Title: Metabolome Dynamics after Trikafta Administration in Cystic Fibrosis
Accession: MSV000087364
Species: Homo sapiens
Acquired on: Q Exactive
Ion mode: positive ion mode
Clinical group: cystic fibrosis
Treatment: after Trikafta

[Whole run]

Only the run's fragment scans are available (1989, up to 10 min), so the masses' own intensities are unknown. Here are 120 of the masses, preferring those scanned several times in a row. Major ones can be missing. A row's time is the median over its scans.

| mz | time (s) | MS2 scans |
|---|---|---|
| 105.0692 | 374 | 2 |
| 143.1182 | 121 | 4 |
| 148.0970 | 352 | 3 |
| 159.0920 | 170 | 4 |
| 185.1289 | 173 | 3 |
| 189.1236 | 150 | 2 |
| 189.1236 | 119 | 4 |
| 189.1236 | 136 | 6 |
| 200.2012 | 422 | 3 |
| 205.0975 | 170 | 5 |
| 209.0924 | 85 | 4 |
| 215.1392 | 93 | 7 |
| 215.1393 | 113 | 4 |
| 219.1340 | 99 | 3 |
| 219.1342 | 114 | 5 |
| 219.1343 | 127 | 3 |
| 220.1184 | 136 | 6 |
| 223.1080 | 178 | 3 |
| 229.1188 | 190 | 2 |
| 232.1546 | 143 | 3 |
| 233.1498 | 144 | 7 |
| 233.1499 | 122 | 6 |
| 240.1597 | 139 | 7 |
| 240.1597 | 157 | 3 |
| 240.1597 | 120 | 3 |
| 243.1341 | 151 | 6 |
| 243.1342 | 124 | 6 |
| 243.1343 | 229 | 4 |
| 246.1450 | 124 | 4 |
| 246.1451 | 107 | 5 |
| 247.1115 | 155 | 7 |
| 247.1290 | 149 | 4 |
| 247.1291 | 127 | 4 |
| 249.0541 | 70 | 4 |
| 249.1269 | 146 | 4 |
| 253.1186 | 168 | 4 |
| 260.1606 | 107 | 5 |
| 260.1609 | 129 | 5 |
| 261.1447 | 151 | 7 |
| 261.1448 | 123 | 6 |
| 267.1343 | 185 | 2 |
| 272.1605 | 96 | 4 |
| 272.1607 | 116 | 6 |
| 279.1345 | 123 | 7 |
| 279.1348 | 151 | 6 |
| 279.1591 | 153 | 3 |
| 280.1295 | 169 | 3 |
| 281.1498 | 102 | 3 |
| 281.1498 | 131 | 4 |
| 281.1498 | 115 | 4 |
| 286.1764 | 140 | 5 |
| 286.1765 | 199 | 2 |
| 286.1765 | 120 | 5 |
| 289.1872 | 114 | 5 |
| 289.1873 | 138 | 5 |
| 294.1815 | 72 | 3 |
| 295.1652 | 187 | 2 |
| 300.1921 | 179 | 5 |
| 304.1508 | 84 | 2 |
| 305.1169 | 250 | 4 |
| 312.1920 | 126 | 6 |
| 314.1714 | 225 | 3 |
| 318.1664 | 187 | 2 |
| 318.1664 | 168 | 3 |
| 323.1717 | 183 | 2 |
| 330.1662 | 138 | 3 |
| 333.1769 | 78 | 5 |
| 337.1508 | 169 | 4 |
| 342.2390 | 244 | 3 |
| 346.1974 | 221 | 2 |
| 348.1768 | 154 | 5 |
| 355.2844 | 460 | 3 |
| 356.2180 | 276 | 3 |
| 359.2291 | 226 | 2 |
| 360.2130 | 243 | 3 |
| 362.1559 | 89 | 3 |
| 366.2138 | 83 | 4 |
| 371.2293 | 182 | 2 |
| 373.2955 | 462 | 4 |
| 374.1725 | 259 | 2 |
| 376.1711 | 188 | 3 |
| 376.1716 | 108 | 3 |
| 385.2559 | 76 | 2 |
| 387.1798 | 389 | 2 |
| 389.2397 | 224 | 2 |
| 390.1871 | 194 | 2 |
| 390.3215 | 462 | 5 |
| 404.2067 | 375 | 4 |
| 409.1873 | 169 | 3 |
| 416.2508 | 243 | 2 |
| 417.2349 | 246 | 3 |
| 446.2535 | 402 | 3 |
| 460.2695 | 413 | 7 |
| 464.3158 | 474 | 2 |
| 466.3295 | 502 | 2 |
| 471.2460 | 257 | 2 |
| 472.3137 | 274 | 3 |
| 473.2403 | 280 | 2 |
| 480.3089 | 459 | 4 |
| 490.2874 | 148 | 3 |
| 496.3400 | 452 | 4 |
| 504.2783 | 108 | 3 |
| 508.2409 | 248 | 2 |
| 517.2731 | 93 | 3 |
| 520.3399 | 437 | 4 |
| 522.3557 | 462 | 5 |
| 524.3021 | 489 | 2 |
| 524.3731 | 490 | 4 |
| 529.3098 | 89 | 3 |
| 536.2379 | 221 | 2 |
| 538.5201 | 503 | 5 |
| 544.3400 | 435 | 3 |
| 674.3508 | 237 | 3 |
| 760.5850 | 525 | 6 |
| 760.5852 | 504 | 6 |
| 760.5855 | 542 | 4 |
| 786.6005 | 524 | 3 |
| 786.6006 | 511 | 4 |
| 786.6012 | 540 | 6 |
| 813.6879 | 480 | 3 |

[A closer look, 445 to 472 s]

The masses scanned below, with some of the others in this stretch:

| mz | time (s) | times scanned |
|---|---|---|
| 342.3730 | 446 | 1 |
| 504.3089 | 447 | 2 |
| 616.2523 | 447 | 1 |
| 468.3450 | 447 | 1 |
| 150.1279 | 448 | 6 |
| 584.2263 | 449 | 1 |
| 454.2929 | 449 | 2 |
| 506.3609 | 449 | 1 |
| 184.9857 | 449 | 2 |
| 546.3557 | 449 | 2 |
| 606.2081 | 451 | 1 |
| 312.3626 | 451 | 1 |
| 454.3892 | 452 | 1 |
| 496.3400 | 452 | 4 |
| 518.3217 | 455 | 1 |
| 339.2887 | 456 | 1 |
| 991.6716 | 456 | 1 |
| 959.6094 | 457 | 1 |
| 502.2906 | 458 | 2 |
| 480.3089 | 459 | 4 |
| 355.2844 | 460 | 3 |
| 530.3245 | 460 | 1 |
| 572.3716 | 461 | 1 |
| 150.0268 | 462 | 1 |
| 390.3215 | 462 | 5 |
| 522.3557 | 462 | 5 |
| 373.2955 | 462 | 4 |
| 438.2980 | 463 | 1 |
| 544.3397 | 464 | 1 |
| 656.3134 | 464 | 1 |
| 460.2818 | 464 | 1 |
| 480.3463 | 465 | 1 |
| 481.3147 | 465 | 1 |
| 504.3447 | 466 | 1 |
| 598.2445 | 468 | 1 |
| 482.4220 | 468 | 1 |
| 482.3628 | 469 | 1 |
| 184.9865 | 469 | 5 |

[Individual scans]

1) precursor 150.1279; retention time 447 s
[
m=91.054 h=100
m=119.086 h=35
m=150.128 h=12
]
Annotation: Composition C10H16N+; not identified further. Estimated probability 1.00.
Assigned peaks:
  91.054 C7H7+ (loss of C3H9N)
  119.086 C9H11+ (loss of CH5N)
  150.128 C10H16N+ (precursor)

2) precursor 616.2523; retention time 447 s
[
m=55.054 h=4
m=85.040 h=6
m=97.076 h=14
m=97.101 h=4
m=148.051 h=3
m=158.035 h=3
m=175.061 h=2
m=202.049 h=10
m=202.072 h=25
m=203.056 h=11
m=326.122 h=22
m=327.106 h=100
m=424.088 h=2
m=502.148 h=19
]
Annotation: By mass alone: 97.076 C5H9N2+, 85.040 C3H5N2O+. No confident formula. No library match.

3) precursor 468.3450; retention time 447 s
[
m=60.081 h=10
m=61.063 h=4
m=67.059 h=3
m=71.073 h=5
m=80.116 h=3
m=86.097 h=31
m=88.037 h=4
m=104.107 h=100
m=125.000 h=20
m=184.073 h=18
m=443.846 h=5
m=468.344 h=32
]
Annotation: Probably LPC O-15:0, C23H50NO6P, as [M+H]+. Estimated probability 0.73.
Assigned peaks:
  60.081 C3H10N+
  86.097 C5H12N+
  104.107 C5H14NO+
  125.000 C2H6O4P+
  184.073 C5H15NO4P+
  468.344 C23H51NO6P+ (precursor)

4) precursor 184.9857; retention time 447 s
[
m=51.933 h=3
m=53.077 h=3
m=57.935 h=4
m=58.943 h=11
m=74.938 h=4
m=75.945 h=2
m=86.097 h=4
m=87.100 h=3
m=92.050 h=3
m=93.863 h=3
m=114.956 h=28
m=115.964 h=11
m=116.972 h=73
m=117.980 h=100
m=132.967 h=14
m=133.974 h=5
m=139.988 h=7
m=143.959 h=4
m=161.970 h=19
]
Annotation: Likely inorganic or metal-containing ion. Estimated probability 0.80.

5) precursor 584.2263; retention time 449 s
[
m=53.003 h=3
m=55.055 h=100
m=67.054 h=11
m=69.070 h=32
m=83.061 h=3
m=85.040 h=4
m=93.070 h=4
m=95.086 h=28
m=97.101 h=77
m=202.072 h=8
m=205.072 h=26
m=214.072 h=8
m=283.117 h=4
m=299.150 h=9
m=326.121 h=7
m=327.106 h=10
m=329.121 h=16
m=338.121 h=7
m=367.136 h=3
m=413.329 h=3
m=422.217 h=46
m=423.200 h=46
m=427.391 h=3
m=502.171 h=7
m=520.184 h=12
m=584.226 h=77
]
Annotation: Tentatively CC1CN(c2nc(-n3ccc(OCC(C)(C)C(F)(F)F)n3)ccc2C(=O)NS(=O)(=O)c2cnn(C)c2)C(C)(C)C1 (C25H32F3N7O4S, [M+H]+). Estimated probability 0.53.
Assigned peaks:
  55.055 C4H7+
  67.054 C5H7+
  69.070 C5H9+
  93.070 C7H9+
  95.086 C7H11+
  97.101 C7H13+
  520.184 C24H28F2N5O4S+ (loss of CH5FN2)
  584.226 C25H33F3N7O4S+ (precursor)
Ranked candidates for C25H32F3N7O4S [M+H]+:
  CC1CN(c2nc(-n3ccc(OCC(C)(C)C(F)(F)F)n3)ccc2C(=O)NS(=O)(=O)c2cnn(C)c2)C(C)(C)C1: 0.53
  Cc1[nH]ncc1S(=O)(=O)NC(=O)c1ccc(-n2ccc(OCC(C)(C)C(F)(F)F)n2)nc1N1CC(C)CC1(C)C: 0.28
  other: 0.19

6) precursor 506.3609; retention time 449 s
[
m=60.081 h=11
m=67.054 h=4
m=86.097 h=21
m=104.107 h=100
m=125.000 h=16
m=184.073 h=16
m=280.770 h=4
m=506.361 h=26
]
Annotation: Probably LPC O-18:2, C26H52NO6P, as [M+H]+. Estimated probability 0.78.
Assigned peaks:
  60.081 C3H10N+
  67.054 C5H7+
  86.097 C5H12N+
  104.107 C5H14NO+
  125.000 C2H6O4P+
  184.073 C5H15NO4P+
  506.361 C26H53NO6P+ (precursor)

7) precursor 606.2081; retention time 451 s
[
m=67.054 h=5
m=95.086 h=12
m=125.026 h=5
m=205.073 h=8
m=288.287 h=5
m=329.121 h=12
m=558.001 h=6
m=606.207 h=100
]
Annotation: Comes out with scan 5, and the two masses fit one molecule, C25H32F3N7O4S, as [M+H]+ there and [M+Na]+ here. So this ion is probably C25H32F3N7NaO4S+.
Assigned peaks:
  67.054 C5H7+
  95.086 C7H11+
  606.207 C25H32F3N7NaO4S+ (precursor)
Ranked candidates for C25H32F3N7O4S [M+Na]+:
  CC1CN(c2nc(-n3ccc(OCC(C)(C)C(F)(F)F)n3)ccc2C(=O)NS(=O)(=O)c2cnn(C)c2)C(C)(C)C1: 0.18
  other: 0.82

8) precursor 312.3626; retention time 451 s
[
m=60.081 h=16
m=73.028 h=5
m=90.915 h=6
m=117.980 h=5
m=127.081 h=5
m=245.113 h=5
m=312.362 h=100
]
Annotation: Tentative composition C21H46N+.

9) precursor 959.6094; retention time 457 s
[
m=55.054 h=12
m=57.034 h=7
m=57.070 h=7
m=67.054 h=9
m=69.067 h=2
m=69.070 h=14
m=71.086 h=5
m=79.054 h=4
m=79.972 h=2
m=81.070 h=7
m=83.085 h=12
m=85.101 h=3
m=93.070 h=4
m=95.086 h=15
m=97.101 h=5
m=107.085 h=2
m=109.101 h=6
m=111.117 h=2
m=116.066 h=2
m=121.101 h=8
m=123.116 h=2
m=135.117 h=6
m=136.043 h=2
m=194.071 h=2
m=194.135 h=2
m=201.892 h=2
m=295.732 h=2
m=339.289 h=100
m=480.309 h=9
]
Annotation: Probably LPE 18:1, C23H46NO7P, as [2M+H]+. This ion alone may not settle the call. Estimated probability 0.73.
Assigned peaks:
  55.054 C4H7+
  57.034 C3H5O+
  57.070 C4H9+
  67.054 C5H7+
  69.070 C5H9+
  71.086 C5H11+
  79.054 C6H7+
  81.070 C6H9+
  83.085 C6H11+
  95.086 C7H11+
  97.101 C7H13+
  109.101 C8H13+
  121.101 C9H13+
  135.117 C10H15+
  339.289 C21H39O3+
  480.309 C23H47NO7P+

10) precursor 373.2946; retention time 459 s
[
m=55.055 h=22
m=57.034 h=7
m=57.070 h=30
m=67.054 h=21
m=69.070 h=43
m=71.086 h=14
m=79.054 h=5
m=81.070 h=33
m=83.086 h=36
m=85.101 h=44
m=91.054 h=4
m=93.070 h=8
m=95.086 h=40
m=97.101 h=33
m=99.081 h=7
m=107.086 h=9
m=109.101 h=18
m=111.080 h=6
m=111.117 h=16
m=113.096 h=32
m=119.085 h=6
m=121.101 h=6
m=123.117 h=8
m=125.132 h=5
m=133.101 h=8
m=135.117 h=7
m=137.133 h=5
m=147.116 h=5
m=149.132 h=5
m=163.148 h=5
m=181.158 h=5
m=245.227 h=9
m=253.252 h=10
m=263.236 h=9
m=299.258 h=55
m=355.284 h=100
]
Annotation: Probably MG 18:1;O, C21H40O5, as [M+H]+. Estimated probability 0.89.
Assigned peaks:
  55.055 C4H7+
  57.034 C3H5O+
  57.070 C4H9+
  67.054 C5H7+
  69.070 C5H9+
  71.086 C5H11+
  79.054 C6H7+
  81.070 C6H9+
  83.086 C6H11+
  85.101 C6H13+
  91.054 C7H7+
  93.070 C7H9+
  95.086 C7H11+
  97.101 C7H13+
  99.081 C6H11O+
  107.086 C8H11+
  109.101 C8H13+
  111.080 C7H11O+
  111.117 C8H15+
  113.096 C7H13O+
  119.085 C9H11+
  121.101 C9H13+
  123.117 C9H15+
  125.132 C9H17+
  133.101 C10H13+
  135.117 C10H15+
  137.133 C10H17+
  147.116 C11H15+
  149.132 C11H17+
  163.148 C12H19+
  181.158 C12H21O+ (loss of C9H20O4)
  245.227 C18H29+
  253.252 C17H33O+ (loss of C4H8O4)
  299.258 C18H35O3+ (loss of C3H6O2)
  355.284 C21H39O4+ (loss of H2O)

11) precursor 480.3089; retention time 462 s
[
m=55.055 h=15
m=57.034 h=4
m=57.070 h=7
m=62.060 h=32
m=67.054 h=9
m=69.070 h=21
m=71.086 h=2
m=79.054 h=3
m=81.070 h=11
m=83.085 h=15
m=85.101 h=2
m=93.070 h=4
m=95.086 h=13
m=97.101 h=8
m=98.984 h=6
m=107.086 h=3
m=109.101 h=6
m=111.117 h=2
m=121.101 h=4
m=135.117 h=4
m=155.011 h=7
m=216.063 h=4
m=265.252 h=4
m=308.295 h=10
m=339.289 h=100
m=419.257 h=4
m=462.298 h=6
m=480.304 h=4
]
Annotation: Comes out with scan 9, and together they fit one molecule, C23H46NO7P, as [2M+H]+ there and [M+H]+ here. Level 3: LPE 18:1 | C23H46NO7P | [M+H]+. Double-bond position and branching are not determined.
Assigned peaks:
  55.055 C4H7+
  57.070 C4H9+
  62.060 C2H8NO+
  67.054 C5H7+
  69.070 C5H9+
  81.070 C6H9+
  83.085 C6H11+
  95.086 C7H11+
  97.101 C7H13+
  98.984 H4O4P+
  109.101 C8H13+
  121.101 C9H13+
  135.117 C10H15+
  155.011 C3H8O5P+
  308.295 C20H38NO+ (loss of C3H9O6P)
  339.289 C21H39O3+ (loss of C2H8NO4P)
  419.257 C21H40O6P+ (loss of C2H7NO)
  462.298 C23H45NO6P+ (loss of H2O)
  480.304 C23H47NO7P+ (precursor)

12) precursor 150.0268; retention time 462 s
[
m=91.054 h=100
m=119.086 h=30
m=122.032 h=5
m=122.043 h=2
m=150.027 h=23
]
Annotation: No confident formula. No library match.

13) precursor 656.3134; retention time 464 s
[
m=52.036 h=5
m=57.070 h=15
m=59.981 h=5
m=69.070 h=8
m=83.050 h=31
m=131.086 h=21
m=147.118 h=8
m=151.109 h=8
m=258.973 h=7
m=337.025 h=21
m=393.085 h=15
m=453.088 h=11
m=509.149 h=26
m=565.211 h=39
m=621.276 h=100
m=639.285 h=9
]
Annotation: Losses from the precursor: H2O + NH3 to 621.276. By mass alone: 131.086 C10H11+, 83.050 C5H7O+, 69.070 C5H9+, 57.070 C4H9+. No confident formula. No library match.

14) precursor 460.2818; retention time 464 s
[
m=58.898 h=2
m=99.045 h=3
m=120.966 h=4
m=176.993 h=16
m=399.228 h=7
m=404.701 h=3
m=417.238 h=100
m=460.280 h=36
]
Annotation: A weak lead: LPE O-16:1, C21H44NO6P, [M+Na]+. Estimated probability 0.53.
Assigned peaks:
  176.993 C3H7NaO5P+
  399.228 C19H37NaO5P+ (loss of C2H7NO)
  417.238 C19H39NaO6P+ (loss of C2H5N)
  460.280 C21H44NNaO6P+ (precursor)

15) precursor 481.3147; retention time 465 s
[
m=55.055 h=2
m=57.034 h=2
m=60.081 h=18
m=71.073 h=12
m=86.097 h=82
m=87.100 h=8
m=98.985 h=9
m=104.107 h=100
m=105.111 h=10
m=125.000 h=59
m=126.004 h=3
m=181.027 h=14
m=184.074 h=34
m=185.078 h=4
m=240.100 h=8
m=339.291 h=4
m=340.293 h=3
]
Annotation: A weak lead: LPC 15:1, C23H46NO7P, [M+H]+. What was isolated is the M+1 isotope of that ion. Estimated probability 0.67.

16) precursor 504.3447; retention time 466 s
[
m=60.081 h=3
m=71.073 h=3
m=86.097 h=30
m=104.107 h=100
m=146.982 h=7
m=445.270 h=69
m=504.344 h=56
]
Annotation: A weak lead: LPC O-16:0, C24H52NO6P, [M+Na]+. Estimated probability 0.64.
Assigned peaks:
  86.097 C5H12N+
  104.107 C5H14NO+
  146.982 C2H5NaO4P+
  445.270 C21H43NaO6P+ (loss of C3H9N)
  504.344 C24H52NNaO6P+ (precursor)

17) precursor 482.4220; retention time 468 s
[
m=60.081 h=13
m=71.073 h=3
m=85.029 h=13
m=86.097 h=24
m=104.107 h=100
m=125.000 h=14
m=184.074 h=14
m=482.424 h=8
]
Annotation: Tentative composition C29H56NO4+. A better scan would help confirm this. Estimated probability 0.87.
Assigned peaks:
  60.081 C3H10N+
  85.029 C4H5O2+
  86.097 C5H12N+
  104.107 C5H14NO+
  482.424 C29H56NO4+ (precursor)

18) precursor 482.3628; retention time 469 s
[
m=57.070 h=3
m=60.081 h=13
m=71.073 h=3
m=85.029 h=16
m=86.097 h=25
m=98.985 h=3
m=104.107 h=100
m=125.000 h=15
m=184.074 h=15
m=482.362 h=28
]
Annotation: Elutes with scan 16, and the two masses fit one molecule, C24H52NO6P, as [M+Na]+ there and [M+H]+ here. C24H52NO6P, seen as [M+H]+: LPC O-16:0. The spectrum gives chain length, not branching or attachment site.
Assigned peaks:
  57.070 C4H9+
  60.081 C3H10N+
  86.097 C5H12N+
  104.107 C5H14NO+
  125.000 C2H6O4P+
  482.362 C24H53NO6P+ (precursor)

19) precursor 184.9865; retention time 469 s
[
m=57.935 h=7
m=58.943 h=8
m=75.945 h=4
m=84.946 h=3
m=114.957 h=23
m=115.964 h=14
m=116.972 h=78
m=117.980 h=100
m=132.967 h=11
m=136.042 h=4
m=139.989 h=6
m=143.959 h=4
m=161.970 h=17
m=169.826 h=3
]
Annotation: Likely inorganic or metal-containing ion. Estimated probability 0.80.

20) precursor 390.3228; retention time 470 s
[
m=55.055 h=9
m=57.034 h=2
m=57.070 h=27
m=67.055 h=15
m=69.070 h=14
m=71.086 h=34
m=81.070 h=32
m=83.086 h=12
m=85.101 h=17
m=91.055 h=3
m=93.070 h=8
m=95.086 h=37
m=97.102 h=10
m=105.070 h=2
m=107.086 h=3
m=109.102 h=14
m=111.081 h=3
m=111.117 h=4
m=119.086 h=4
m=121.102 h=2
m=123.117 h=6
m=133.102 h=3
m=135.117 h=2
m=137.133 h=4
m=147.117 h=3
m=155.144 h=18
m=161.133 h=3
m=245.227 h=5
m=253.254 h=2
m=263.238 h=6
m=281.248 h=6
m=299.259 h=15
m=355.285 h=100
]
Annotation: Appears at about the same time as scan 10, and together they fit one molecule, C21H40O5, as [M+H]+ there and [M+NH4]+ here. A weak lead: MG 18:1;O, C21H40O5, [M+NH4]+. Estimated probability 0.69.
Assigned peaks:
  55.055 C4H7+
  57.070 C4H9+
  67.055 C5H7+
  69.070 C5H9+
  71.086 C5H11+
  81.070 C6H9+
  83.086 C6H11+
  85.101 C6H13+
  93.070 C7H9+
  95.086 C7H11+
  97.102 C7H13+
  109.102 C8H13+
  123.117 C9H15+
  137.133 C10H17+
  155.144 C10H19O+
  245.227 C18H29+
  281.248 C18H33O2+
  299.259 C18H35O3+ (loss of C3H9NO2)
  355.285 C21H39O4+ (loss of H2O + NH3)

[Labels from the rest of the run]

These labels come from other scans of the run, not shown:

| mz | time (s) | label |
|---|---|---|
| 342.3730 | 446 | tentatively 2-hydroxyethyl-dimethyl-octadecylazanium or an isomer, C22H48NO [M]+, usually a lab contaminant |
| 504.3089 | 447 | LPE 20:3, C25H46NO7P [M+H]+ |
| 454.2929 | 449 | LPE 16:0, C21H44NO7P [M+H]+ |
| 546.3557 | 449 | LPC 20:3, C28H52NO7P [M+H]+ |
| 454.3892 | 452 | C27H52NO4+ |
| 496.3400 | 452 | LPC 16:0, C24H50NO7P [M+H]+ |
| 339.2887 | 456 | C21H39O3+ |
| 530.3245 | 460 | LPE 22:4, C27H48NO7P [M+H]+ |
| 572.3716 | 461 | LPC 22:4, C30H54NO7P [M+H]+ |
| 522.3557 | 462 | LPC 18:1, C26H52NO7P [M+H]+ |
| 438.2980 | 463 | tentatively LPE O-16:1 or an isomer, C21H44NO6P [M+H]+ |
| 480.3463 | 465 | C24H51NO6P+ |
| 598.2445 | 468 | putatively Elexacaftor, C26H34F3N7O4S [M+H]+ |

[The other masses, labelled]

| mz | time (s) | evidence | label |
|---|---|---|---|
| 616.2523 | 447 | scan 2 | not assigned |
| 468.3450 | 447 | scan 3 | likely LPC O-15:0, C23H50NO6P [M+H]+ |
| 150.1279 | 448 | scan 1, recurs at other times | C10H16N+ (perhaps background, or a peak's tail) |
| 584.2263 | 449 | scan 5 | tentatively CC1CN(c2nc(-n3ccc(OCC(C)(C)C(F)(F)F)n3)ccc2C(=O)NS(=O)(=O)c2cnn(C)c2)C(C)(C)C1, C25H32F3N7O4S [M+H]+ |
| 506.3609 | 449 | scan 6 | likely LPC O-18:2, C26H52NO6P [M+H]+ |
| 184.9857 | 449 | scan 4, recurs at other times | probably an inorganic or metal-containing ion (perhaps background, or a peak's tail) |
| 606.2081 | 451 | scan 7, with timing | probably [M+Na]+ of the molecule that gives 584.2263 (C25H32F3N7O4S) |
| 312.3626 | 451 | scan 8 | tentatively C21H46N+ |
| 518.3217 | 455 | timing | probably [M+Na]+ of the molecule that gives 496.3400 (LPC 16:0) |
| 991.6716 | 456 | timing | probably [2M+H]+ of the molecule that gives 496.3400 (LPC 16:0) |
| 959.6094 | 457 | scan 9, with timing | probably [2M+H]+ of the molecule that gives 480.3089 (LPE 18:1) |
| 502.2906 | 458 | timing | probably [M+Na]+ of the molecule that gives 480.3089 (LPE 18:1) |
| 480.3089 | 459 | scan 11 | LPE 18:1, C23H46NO7P [M+H]+ |
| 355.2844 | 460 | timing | probably [M+H-H2O]+ of the molecule that gives 373.2955 (likely MG 18:1;O) |
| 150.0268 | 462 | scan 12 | not assigned |
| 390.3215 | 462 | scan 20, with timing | probably [M+NH4]+ of the molecule that gives 373.2955 (likely MG 18:1;O) |
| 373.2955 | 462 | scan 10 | likely MG 18:1;O, C21H40O5 [M+H]+ |
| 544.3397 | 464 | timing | probably [M+Na]+ of the molecule that gives 522.3557 (LPC 18:1) |
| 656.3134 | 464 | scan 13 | not assigned |
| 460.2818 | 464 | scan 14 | tentatively LPE O-16:1, C21H44NO6P [M+Na]+ |
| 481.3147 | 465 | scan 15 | perhaps an isotope peak of C23H47NO7P+ |
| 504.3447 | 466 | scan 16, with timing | probably [M+Na]+ of the molecule that gives 482.3628 (putatively LPC O-16:0) |
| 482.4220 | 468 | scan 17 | tentatively C29H56NO4+ |
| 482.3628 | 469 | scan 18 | putatively LPC O-16:0, C24H52NO6P [M+H]+ |
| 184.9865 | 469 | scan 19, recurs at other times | probably an inorganic or metal-containing ion (perhaps background, or a peak's tail) |

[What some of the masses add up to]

- At 449 s, 2 masses probably come from one molecule, tentatively CC1CN(c2nc(-n3ccc(OCC(C)(C)C(F)(F)F)n3)ccc2C(=O)NS(=O)(=O)c2cnn(C)c2)C(C)(C)C1 (C25H32F3N7O4S): 584.2263 [M+H]+ and 606.2081 [M+Na]+.
- At 452 s, 3 masses probably come from one molecule, LPC 16:0 (C24H50NO7P): 496.3400 [M+H]+, 518.3217 [M+Na]+ and 991.6716 [2M+H]+.
- At 459 s, 3 masses probably come from one molecule, LPE 18:1 (C23H46NO7P): 480.3089 [M+H]+, 502.2906 [M+Na]+ and 959.6094 [2M+H]+.
- At 462 s, 2 masses probably come from one molecule, LPC 18:1 (C26H52NO7P): 522.3557 [M+H]+ and 544.3397 [M+Na]+.
- At 462 s, 3 masses probably come from one molecule, likely MG 18:1;O (C21H40O5): 373.2955 [M+H]+, 390.3215 [M+NH4]+ and 355.2844 [M+H-H2O]+.
- At 469 s, 2 masses probably come from one molecule, putatively LPC O-16:0 (C24H52NO6P): 482.3628 [M+H]+ and 504.3447 [M+Na]+.